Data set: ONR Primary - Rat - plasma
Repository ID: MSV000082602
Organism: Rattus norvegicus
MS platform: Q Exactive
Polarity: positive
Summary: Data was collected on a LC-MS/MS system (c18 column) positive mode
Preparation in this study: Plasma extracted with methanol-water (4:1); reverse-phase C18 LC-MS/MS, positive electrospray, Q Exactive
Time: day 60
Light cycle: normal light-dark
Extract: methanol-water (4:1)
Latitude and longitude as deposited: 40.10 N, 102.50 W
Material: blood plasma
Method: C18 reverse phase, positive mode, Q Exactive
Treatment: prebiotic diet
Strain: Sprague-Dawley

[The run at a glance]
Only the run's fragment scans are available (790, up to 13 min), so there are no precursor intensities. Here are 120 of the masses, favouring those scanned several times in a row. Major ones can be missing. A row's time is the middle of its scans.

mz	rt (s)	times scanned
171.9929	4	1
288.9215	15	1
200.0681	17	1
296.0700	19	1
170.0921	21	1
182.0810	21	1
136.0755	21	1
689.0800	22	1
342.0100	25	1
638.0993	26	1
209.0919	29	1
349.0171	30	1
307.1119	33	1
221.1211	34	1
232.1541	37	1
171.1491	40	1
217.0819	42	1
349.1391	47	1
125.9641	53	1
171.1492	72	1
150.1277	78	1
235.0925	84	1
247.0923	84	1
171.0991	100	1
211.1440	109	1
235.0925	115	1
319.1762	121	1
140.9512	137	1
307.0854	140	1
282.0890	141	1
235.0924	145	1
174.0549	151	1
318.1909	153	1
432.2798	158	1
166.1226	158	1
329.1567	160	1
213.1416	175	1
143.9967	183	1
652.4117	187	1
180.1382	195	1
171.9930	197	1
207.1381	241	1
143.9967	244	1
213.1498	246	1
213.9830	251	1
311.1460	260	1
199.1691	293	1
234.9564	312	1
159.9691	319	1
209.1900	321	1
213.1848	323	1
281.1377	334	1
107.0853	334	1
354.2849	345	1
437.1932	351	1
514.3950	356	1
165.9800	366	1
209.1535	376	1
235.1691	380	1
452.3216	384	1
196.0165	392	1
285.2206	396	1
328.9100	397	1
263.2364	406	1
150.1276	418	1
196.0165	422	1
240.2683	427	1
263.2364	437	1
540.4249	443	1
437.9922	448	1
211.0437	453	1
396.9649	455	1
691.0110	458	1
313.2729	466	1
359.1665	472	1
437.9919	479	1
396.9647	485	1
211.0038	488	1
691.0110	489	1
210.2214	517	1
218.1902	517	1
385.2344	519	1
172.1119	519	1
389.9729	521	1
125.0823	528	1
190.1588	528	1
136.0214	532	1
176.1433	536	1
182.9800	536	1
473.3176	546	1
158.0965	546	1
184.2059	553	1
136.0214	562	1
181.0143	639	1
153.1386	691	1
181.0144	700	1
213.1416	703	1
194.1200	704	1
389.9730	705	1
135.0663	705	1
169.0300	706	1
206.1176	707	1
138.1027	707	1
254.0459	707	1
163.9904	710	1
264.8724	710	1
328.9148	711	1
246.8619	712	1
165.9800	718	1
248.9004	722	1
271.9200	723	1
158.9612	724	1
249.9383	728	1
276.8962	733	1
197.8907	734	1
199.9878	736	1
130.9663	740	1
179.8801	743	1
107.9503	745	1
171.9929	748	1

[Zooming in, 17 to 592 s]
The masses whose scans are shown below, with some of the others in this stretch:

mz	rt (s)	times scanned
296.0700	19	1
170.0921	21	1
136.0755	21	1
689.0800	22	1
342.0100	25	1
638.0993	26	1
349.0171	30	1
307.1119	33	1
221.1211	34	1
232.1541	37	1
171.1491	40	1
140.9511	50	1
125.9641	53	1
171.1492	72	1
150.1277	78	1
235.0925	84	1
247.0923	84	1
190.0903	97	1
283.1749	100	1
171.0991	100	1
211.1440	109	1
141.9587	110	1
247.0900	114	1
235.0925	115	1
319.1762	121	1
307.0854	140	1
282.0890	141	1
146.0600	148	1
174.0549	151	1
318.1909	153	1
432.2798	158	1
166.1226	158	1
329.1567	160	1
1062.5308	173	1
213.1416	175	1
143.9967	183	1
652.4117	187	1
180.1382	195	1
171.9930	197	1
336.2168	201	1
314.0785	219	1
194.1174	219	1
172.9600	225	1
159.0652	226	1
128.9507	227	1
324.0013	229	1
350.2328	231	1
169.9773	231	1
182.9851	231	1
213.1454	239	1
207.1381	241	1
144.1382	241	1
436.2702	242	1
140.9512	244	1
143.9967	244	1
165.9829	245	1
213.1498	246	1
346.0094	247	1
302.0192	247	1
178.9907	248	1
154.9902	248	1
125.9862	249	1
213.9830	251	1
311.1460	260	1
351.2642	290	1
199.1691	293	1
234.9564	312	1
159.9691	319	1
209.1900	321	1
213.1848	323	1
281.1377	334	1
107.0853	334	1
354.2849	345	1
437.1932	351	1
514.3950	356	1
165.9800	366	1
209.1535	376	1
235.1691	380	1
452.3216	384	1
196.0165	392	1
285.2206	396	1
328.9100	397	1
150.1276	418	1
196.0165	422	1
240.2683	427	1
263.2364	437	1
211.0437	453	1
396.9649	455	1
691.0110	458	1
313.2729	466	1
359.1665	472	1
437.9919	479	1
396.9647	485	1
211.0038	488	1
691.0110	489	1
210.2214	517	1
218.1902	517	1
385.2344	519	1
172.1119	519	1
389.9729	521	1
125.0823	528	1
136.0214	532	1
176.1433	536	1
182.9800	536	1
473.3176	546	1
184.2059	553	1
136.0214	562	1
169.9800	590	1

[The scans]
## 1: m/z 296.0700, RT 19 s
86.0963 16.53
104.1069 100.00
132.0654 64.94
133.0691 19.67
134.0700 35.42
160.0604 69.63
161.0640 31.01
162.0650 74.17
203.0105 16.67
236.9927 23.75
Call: No confident formula. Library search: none.

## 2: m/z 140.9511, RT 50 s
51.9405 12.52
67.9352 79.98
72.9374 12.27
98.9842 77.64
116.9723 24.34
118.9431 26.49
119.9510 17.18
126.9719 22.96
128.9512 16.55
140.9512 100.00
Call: Likely inorganic or metal-containing ion. Confidence 0.80.

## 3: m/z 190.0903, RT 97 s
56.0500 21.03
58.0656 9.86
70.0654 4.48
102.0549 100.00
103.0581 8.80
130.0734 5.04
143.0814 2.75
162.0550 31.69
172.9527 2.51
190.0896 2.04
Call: [M+H]+ of C7H12N2O4; best candidate, uncertain: 2-[3-(carboxymethyl)imidazolidin-1-yl]acetic acid, O=C(O)CN1CCN(CC(=O)O)C1. Confidence 0.58. Likely class: Carboxylic acids and derivatives. What was isolated is the M+1 isotope of that ion.

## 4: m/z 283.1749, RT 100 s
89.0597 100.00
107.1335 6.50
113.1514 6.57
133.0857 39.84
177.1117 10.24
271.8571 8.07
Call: [M+H]+ of C12H26O7, probably Hexaethylene glycol, OCCOCCOCCOCCOCCOCCO. Confidence 0.82. Likely class: Organooxygen compounds.
Structure candidates for C12H26O7 [M+H]+, most likely first: Hexaethylene glycol, OCCOCCOCCOCCOCCOCCO 82% | none of these 18%
Assigned peaks: m/z 177.1117 C8H17O4+ (*CCOCCOCCOCCO) | m/z 133.0857 C6H13O3+ (*CCOCCOCCO) | m/z 89.0597 C4H9O2+ (*CCOCCO)

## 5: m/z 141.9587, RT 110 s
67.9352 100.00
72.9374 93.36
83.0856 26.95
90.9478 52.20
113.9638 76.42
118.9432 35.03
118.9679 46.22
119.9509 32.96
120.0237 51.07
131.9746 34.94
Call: Likely inorganic or metal-containing ion. Confidence 0.80.

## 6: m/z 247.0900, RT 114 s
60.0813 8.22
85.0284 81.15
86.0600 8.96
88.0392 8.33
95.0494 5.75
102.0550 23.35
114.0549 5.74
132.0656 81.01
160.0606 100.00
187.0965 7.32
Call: No confident formula. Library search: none.

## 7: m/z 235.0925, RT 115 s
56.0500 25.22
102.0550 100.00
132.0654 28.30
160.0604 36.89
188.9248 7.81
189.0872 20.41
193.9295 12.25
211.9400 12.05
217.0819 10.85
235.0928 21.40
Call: [M+H]+ of C8H14N2O6, probably Ethylenediaminetriacetic acid, O=C(O)CNCCN(CC(=O)O)CC(=O)O. Confidence 0.73. Likely class: Carboxylic acids and derivatives.
Structure candidates for C8H14N2O6 [M+H]+, most likely first: Ethylenediaminetriacetic acid, O=C(O)CNCCN(CC(=O)O)CC(=O)O 73% | none of these 27%
Assigned peaks: m/z 235.0928 C8H15N2O6+ precursor | m/z 217.0819 C8H13N2O5+ (loss of H2O) | m/z 189.0872 C7H13N2O4+ (loss of CH2O2) | m/z 160.0604 C6H10NO4+ (*CCN(CC(=O)O)CC(=O)O) | m/z 132.0654 C5H10NO3+ | m/z 102.0550 C4H8NO2+ (*CCNCC(=O)O) | m/z 56.0500 C3H6N+

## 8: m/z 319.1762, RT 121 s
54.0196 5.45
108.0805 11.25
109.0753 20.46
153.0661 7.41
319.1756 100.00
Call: Best ion formula, uncertain: C16H23N4O3+. Confidence 0.62.
Assigned peaks: m/z 319.1756 C16H23N4O3+ precursor | m/z 153.0661 C7H9N2O2+ | m/z 109.0753 C6H9N2+ | m/z 108.0805 C7H10N+

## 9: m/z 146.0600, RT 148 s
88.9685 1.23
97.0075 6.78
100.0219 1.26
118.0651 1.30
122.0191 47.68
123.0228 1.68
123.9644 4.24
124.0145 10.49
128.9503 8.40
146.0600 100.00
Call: The ion is C9H8NO+. Possibly formed in the source.

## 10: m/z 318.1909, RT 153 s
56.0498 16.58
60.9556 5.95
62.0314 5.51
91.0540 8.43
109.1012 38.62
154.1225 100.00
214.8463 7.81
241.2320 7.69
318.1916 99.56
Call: Ranked ion formulas (unconfirmed): C15H28NO6+ 0.81. The first would be C15H27NO6 as [M+H]+. If C15H28NO6+: assigned ions: 154.1225 C9H16NO+, 109.1012 C8H13+, 91.0540 C7H7+, 56.0498 C3H6N+. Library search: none.

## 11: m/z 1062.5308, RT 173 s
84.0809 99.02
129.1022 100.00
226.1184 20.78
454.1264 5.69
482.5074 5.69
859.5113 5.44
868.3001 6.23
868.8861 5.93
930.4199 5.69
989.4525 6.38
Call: No confident formula. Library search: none.

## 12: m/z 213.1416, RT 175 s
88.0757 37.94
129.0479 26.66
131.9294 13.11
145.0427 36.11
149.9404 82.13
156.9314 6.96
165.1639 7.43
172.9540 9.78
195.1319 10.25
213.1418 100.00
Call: Mass differences fit H2O to 195.1319. No confident formula. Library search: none.

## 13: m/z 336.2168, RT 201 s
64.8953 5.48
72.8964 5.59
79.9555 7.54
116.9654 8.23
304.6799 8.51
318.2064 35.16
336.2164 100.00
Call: Best ion formula, uncertain: C19H30NO4+.

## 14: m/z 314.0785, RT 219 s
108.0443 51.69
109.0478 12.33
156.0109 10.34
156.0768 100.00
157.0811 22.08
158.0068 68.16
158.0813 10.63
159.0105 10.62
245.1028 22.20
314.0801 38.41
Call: No confident formula. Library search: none.

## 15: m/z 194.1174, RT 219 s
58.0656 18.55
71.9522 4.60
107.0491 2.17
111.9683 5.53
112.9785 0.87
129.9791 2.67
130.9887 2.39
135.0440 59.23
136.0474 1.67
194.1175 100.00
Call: [M]+ of C11H16NO2; a weak lead is (4-carboxyphenyl)methyl-trimethylazanium, C[N+](C)(C)Cc1ccc(C(=O)O)cc1 or something close to it. Confidence 0.52.
Structure candidates for C11H16NO2 [M]+, most likely first: (4-carboxyphenyl)methyl-trimethylazanium, C[N+](C)(C)Cc1ccc(C(=O)O)cc1 41% | (3-carboxyphenyl)methyl-trimethylazanium, C[N+](C)(C)Cc1cccc(C(=O)O)c1 6% | none of these 53%
Assigned peaks: m/z 194.1175 C11H16NO2+ precursor | m/z 135.0440 C8H7O2+ (loss of C3H9N) | m/z 58.0656 C3H8N+

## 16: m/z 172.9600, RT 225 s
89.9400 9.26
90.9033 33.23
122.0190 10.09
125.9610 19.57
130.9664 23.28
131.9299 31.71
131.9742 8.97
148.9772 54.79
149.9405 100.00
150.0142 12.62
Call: Likely inorganic or metal-containing ion. Confidence 0.80.

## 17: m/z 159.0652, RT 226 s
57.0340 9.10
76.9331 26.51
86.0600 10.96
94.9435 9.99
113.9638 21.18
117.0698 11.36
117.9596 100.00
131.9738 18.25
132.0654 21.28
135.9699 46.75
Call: Best ion formula, uncertain: C7H11O4+. This scan alone may not settle the call. Some main peaks are unassigned, so the spectrum may be mixed.

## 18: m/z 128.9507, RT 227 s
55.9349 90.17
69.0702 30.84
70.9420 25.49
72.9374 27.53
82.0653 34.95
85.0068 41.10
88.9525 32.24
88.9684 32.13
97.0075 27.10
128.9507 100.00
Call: Likely iron adduct ion: FeC2H3NO2+. Confidence 0.97.

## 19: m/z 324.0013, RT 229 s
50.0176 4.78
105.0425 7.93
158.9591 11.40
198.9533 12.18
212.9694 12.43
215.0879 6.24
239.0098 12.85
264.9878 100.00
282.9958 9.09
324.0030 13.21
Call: Ranked ion formulas (unconfirmed): C9H10NO10S+ 0.25. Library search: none.

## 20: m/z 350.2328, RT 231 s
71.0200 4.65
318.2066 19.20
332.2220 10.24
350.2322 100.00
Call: Best ion formula, uncertain: C20H32NO4+. Confidence 0.54.
Assigned peaks: m/z 350.2322 C20H32NO4+ precursor | m/z 332.2220 C20H30NO3+ (loss of H2O) | m/z 318.2066 C19H28NO3+ (loss of CH4O)

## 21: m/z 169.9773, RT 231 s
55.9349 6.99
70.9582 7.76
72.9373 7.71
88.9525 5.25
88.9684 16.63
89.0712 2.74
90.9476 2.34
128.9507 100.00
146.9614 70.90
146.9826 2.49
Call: Likely inorganic or metal-containing ion. Confidence 0.80.

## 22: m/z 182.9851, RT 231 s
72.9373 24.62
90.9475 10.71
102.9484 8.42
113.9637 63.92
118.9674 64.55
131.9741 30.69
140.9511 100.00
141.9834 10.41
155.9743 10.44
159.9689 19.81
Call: Likely inorganic or metal-containing ion. Confidence 0.80.

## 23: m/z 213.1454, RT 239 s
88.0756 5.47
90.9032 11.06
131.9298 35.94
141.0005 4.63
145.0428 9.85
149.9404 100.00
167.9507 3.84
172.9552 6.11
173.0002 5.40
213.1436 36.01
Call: Likely inorganic or metal-containing ion. Confidence 0.80.

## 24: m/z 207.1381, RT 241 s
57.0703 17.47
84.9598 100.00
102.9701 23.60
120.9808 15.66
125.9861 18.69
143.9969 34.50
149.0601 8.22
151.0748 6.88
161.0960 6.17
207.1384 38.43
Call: Best ion formula, uncertain: C13H19O2+. Another ion of the same compound would help confirm this. Some main peaks are unassigned, so the spectrum may be mixed.

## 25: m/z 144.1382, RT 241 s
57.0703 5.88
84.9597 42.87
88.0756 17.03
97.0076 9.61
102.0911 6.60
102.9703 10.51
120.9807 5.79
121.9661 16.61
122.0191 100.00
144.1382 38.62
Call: C8H18NO+; most likely C8H17NO as [M+H]+. No structure assigned. Some main peaks are unassigned, so the spectrum may be mixed.

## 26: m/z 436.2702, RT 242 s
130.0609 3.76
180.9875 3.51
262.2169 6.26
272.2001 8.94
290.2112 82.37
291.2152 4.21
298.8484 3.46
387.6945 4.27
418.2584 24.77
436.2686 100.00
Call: C24H38NO6+; most likely C24H37NO6 as [M+H]+. No structure assigned. Confidence 0.74.
Assigned peaks: m/z 436.2686 C24H38NO6+ precursor | m/z 418.2584 C24H36NO5+ (loss of H2O) | m/z 290.2112 C18H28NO2+ | m/z 272.2001 C18H26NO+ | m/z 262.2169 C17H28NO+

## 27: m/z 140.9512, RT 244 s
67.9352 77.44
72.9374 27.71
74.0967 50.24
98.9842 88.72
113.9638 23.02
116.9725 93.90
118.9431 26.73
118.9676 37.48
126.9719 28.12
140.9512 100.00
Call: Likely inorganic or metal-containing ion. Confidence 0.80.

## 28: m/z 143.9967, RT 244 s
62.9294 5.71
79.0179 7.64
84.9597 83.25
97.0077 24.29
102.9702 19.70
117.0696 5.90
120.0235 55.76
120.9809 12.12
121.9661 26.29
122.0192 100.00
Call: No confident formula. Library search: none.

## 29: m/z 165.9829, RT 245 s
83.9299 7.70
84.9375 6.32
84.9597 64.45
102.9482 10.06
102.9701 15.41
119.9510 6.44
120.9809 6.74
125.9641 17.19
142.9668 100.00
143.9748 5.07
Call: Likely inorganic or metal-containing ion. Confidence 0.80.

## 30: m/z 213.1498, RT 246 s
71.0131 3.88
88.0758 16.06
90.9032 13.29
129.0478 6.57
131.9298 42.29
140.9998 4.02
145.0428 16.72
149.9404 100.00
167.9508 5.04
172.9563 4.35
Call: Likely inorganic or metal-containing ion. Confidence 0.80.

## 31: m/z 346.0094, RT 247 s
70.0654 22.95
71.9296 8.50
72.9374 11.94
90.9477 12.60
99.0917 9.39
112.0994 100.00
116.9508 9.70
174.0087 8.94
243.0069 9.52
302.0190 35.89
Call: Likely iron adduct ion: FeC10H14N2O8+. Confidence 0.67.

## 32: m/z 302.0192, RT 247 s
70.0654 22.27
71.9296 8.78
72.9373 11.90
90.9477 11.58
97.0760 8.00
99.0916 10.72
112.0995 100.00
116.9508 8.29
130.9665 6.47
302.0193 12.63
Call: No confident formula. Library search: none.

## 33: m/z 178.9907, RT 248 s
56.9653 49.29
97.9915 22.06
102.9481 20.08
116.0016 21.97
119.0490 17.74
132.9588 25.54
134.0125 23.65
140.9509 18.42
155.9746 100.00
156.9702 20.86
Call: Likely inorganic or metal-containing ion. Confidence 0.80.

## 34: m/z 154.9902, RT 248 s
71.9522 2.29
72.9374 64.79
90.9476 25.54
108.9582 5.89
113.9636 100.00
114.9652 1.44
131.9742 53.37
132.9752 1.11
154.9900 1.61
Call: Likely inorganic or metal-containing ion. Confidence 0.80.

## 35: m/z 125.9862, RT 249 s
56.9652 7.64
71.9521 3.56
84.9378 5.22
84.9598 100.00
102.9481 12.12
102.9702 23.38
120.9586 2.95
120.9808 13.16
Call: Likely inorganic or metal-containing ion. Confidence 0.80.

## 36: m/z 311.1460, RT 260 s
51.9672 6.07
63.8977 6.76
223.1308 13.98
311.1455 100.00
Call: Best ion formula, uncertain: C14H24NaO6+. Confidence 0.90.
Assigned peaks: m/z 311.1455 C14H24NaO6+ precursor | m/z 223.1308 C11H20NaO3+ (loss of C3H4O3)

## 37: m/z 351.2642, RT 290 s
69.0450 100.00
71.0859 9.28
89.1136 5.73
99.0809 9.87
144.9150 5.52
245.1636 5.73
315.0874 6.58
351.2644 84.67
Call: Best ion formula, uncertain: C20H35N2O3+. Confidence 0.76.
Assigned peaks: m/z 351.2644 C20H35N2O3+ precursor | m/z 99.0809 C6H11O+ | m/z 71.0859 C5H11+ | m/z 69.0450 C3H5N2+

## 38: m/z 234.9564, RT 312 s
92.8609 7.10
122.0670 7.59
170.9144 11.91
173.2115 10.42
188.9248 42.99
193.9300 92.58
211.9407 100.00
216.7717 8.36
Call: Likely inorganic or metal-containing ion. Confidence 0.80.

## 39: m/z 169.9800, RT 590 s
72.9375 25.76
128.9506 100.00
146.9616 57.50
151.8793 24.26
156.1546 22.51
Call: Likely inorganic or metal-containing ion. Confidence 0.65.

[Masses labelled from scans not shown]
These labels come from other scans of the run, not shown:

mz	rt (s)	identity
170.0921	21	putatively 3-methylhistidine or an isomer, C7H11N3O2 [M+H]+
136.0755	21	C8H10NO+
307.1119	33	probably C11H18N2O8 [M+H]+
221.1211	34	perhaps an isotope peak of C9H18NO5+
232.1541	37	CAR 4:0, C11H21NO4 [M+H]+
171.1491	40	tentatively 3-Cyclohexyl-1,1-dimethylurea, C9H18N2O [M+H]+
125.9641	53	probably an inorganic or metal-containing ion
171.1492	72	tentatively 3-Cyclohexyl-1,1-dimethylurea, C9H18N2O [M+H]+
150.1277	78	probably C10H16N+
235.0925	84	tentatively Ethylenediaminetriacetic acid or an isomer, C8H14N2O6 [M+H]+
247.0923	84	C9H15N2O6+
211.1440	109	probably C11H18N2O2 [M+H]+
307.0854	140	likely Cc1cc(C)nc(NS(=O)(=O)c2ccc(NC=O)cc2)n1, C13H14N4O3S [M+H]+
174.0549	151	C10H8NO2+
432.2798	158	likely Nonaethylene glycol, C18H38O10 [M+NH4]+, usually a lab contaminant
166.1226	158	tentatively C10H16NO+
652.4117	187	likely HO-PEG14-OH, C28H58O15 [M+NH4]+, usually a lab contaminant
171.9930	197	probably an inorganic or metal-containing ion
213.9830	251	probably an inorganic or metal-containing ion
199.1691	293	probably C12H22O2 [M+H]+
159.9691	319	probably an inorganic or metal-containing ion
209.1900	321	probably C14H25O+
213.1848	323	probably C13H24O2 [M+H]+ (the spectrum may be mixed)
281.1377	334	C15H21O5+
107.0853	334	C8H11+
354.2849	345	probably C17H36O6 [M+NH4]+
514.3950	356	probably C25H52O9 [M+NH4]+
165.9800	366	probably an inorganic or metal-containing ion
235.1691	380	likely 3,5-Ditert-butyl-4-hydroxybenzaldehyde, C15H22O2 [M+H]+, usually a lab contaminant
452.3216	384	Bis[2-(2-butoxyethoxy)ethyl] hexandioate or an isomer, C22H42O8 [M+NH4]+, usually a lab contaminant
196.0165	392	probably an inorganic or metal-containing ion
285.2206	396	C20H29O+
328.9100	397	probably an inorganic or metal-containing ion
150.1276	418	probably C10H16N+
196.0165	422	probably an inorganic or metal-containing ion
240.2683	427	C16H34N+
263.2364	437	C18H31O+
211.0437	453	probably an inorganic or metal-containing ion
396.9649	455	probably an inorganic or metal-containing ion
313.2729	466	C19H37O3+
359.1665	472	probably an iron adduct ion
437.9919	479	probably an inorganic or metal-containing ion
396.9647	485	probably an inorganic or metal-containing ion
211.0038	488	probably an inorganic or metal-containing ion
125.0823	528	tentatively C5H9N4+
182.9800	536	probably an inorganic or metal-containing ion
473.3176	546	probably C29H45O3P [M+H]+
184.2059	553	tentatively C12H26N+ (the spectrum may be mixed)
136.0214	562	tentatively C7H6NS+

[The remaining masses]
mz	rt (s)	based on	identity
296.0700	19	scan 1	no label
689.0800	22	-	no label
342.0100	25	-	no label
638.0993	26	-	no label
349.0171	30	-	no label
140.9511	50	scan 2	probably an inorganic or metal-containing ion
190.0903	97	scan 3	perhaps an isotope peak of C7H13N2O4+
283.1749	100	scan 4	likely Hexaethylene glycol, C12H26O7 [M+H]+, usually a lab contaminant
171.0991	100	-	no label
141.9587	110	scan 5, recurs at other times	probably an inorganic or metal-containing ion (perhaps background, or a peak's tail)
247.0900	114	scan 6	no label
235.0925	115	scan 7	likely Ethylenediaminetriacetic acid, C8H14N2O6 [M+H]+
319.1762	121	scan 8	tentatively C16H23N4O3+
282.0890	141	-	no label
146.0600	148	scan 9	probably C9H8NO+
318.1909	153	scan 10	no label
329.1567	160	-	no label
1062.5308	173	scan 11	no label
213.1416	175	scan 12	no label
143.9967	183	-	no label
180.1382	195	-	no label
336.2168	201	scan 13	tentatively C19H30NO4+
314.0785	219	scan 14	no label
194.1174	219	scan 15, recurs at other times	tentatively (4-carboxyphenyl)methyl-trimethylazanium or an isomer, C11H16NO2 [M]+, usually a lab contaminant (perhaps background, or a peak's tail)
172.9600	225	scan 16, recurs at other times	probably an inorganic or metal-containing ion (perhaps background, or a peak's tail)
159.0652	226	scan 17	tentatively C7H11O4+ (the spectrum may be mixed)
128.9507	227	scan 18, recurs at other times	probably an iron adduct ion (perhaps background, or a peak's tail)
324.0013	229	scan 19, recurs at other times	no label (perhaps background, or a peak's tail)
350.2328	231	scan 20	tentatively C20H32NO4+
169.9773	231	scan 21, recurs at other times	probably an inorganic or metal-containing ion (perhaps background, or a peak's tail)
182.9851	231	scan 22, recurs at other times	probably an inorganic or metal-containing ion (perhaps background, or a peak's tail)
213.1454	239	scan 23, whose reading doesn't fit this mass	no label
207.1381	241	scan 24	tentatively C13H19O2+ (the spectrum may be mixed)
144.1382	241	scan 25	probably C8H17NO [M+H]+ (the spectrum may be mixed)
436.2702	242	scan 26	probably C24H37NO6 [M+H]+
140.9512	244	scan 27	probably an inorganic or metal-containing ion
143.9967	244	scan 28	no label
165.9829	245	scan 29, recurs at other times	probably an inorganic or metal-containing ion (perhaps background, or a peak's tail)
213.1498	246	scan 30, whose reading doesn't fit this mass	no label
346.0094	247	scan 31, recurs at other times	probably an iron adduct ion (perhaps background, or a peak's tail)
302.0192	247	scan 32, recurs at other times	no label (perhaps background, or a peak's tail)
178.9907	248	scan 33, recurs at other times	probably an inorganic or metal-containing ion (perhaps background, or a peak's tail)
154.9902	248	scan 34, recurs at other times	probably an inorganic or metal-containing ion (perhaps background, or a peak's tail)
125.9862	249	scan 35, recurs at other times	probably an inorganic or metal-containing ion (perhaps background, or a peak's tail)
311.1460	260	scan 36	tentatively C14H24NaO6+
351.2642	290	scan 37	tentatively C20H35N2O3+
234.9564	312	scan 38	probably an inorganic or metal-containing ion
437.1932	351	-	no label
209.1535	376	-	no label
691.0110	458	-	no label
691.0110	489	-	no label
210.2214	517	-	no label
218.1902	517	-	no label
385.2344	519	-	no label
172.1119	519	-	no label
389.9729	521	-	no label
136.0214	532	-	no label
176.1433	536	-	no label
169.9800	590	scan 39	probably an inorganic or metal-containing ion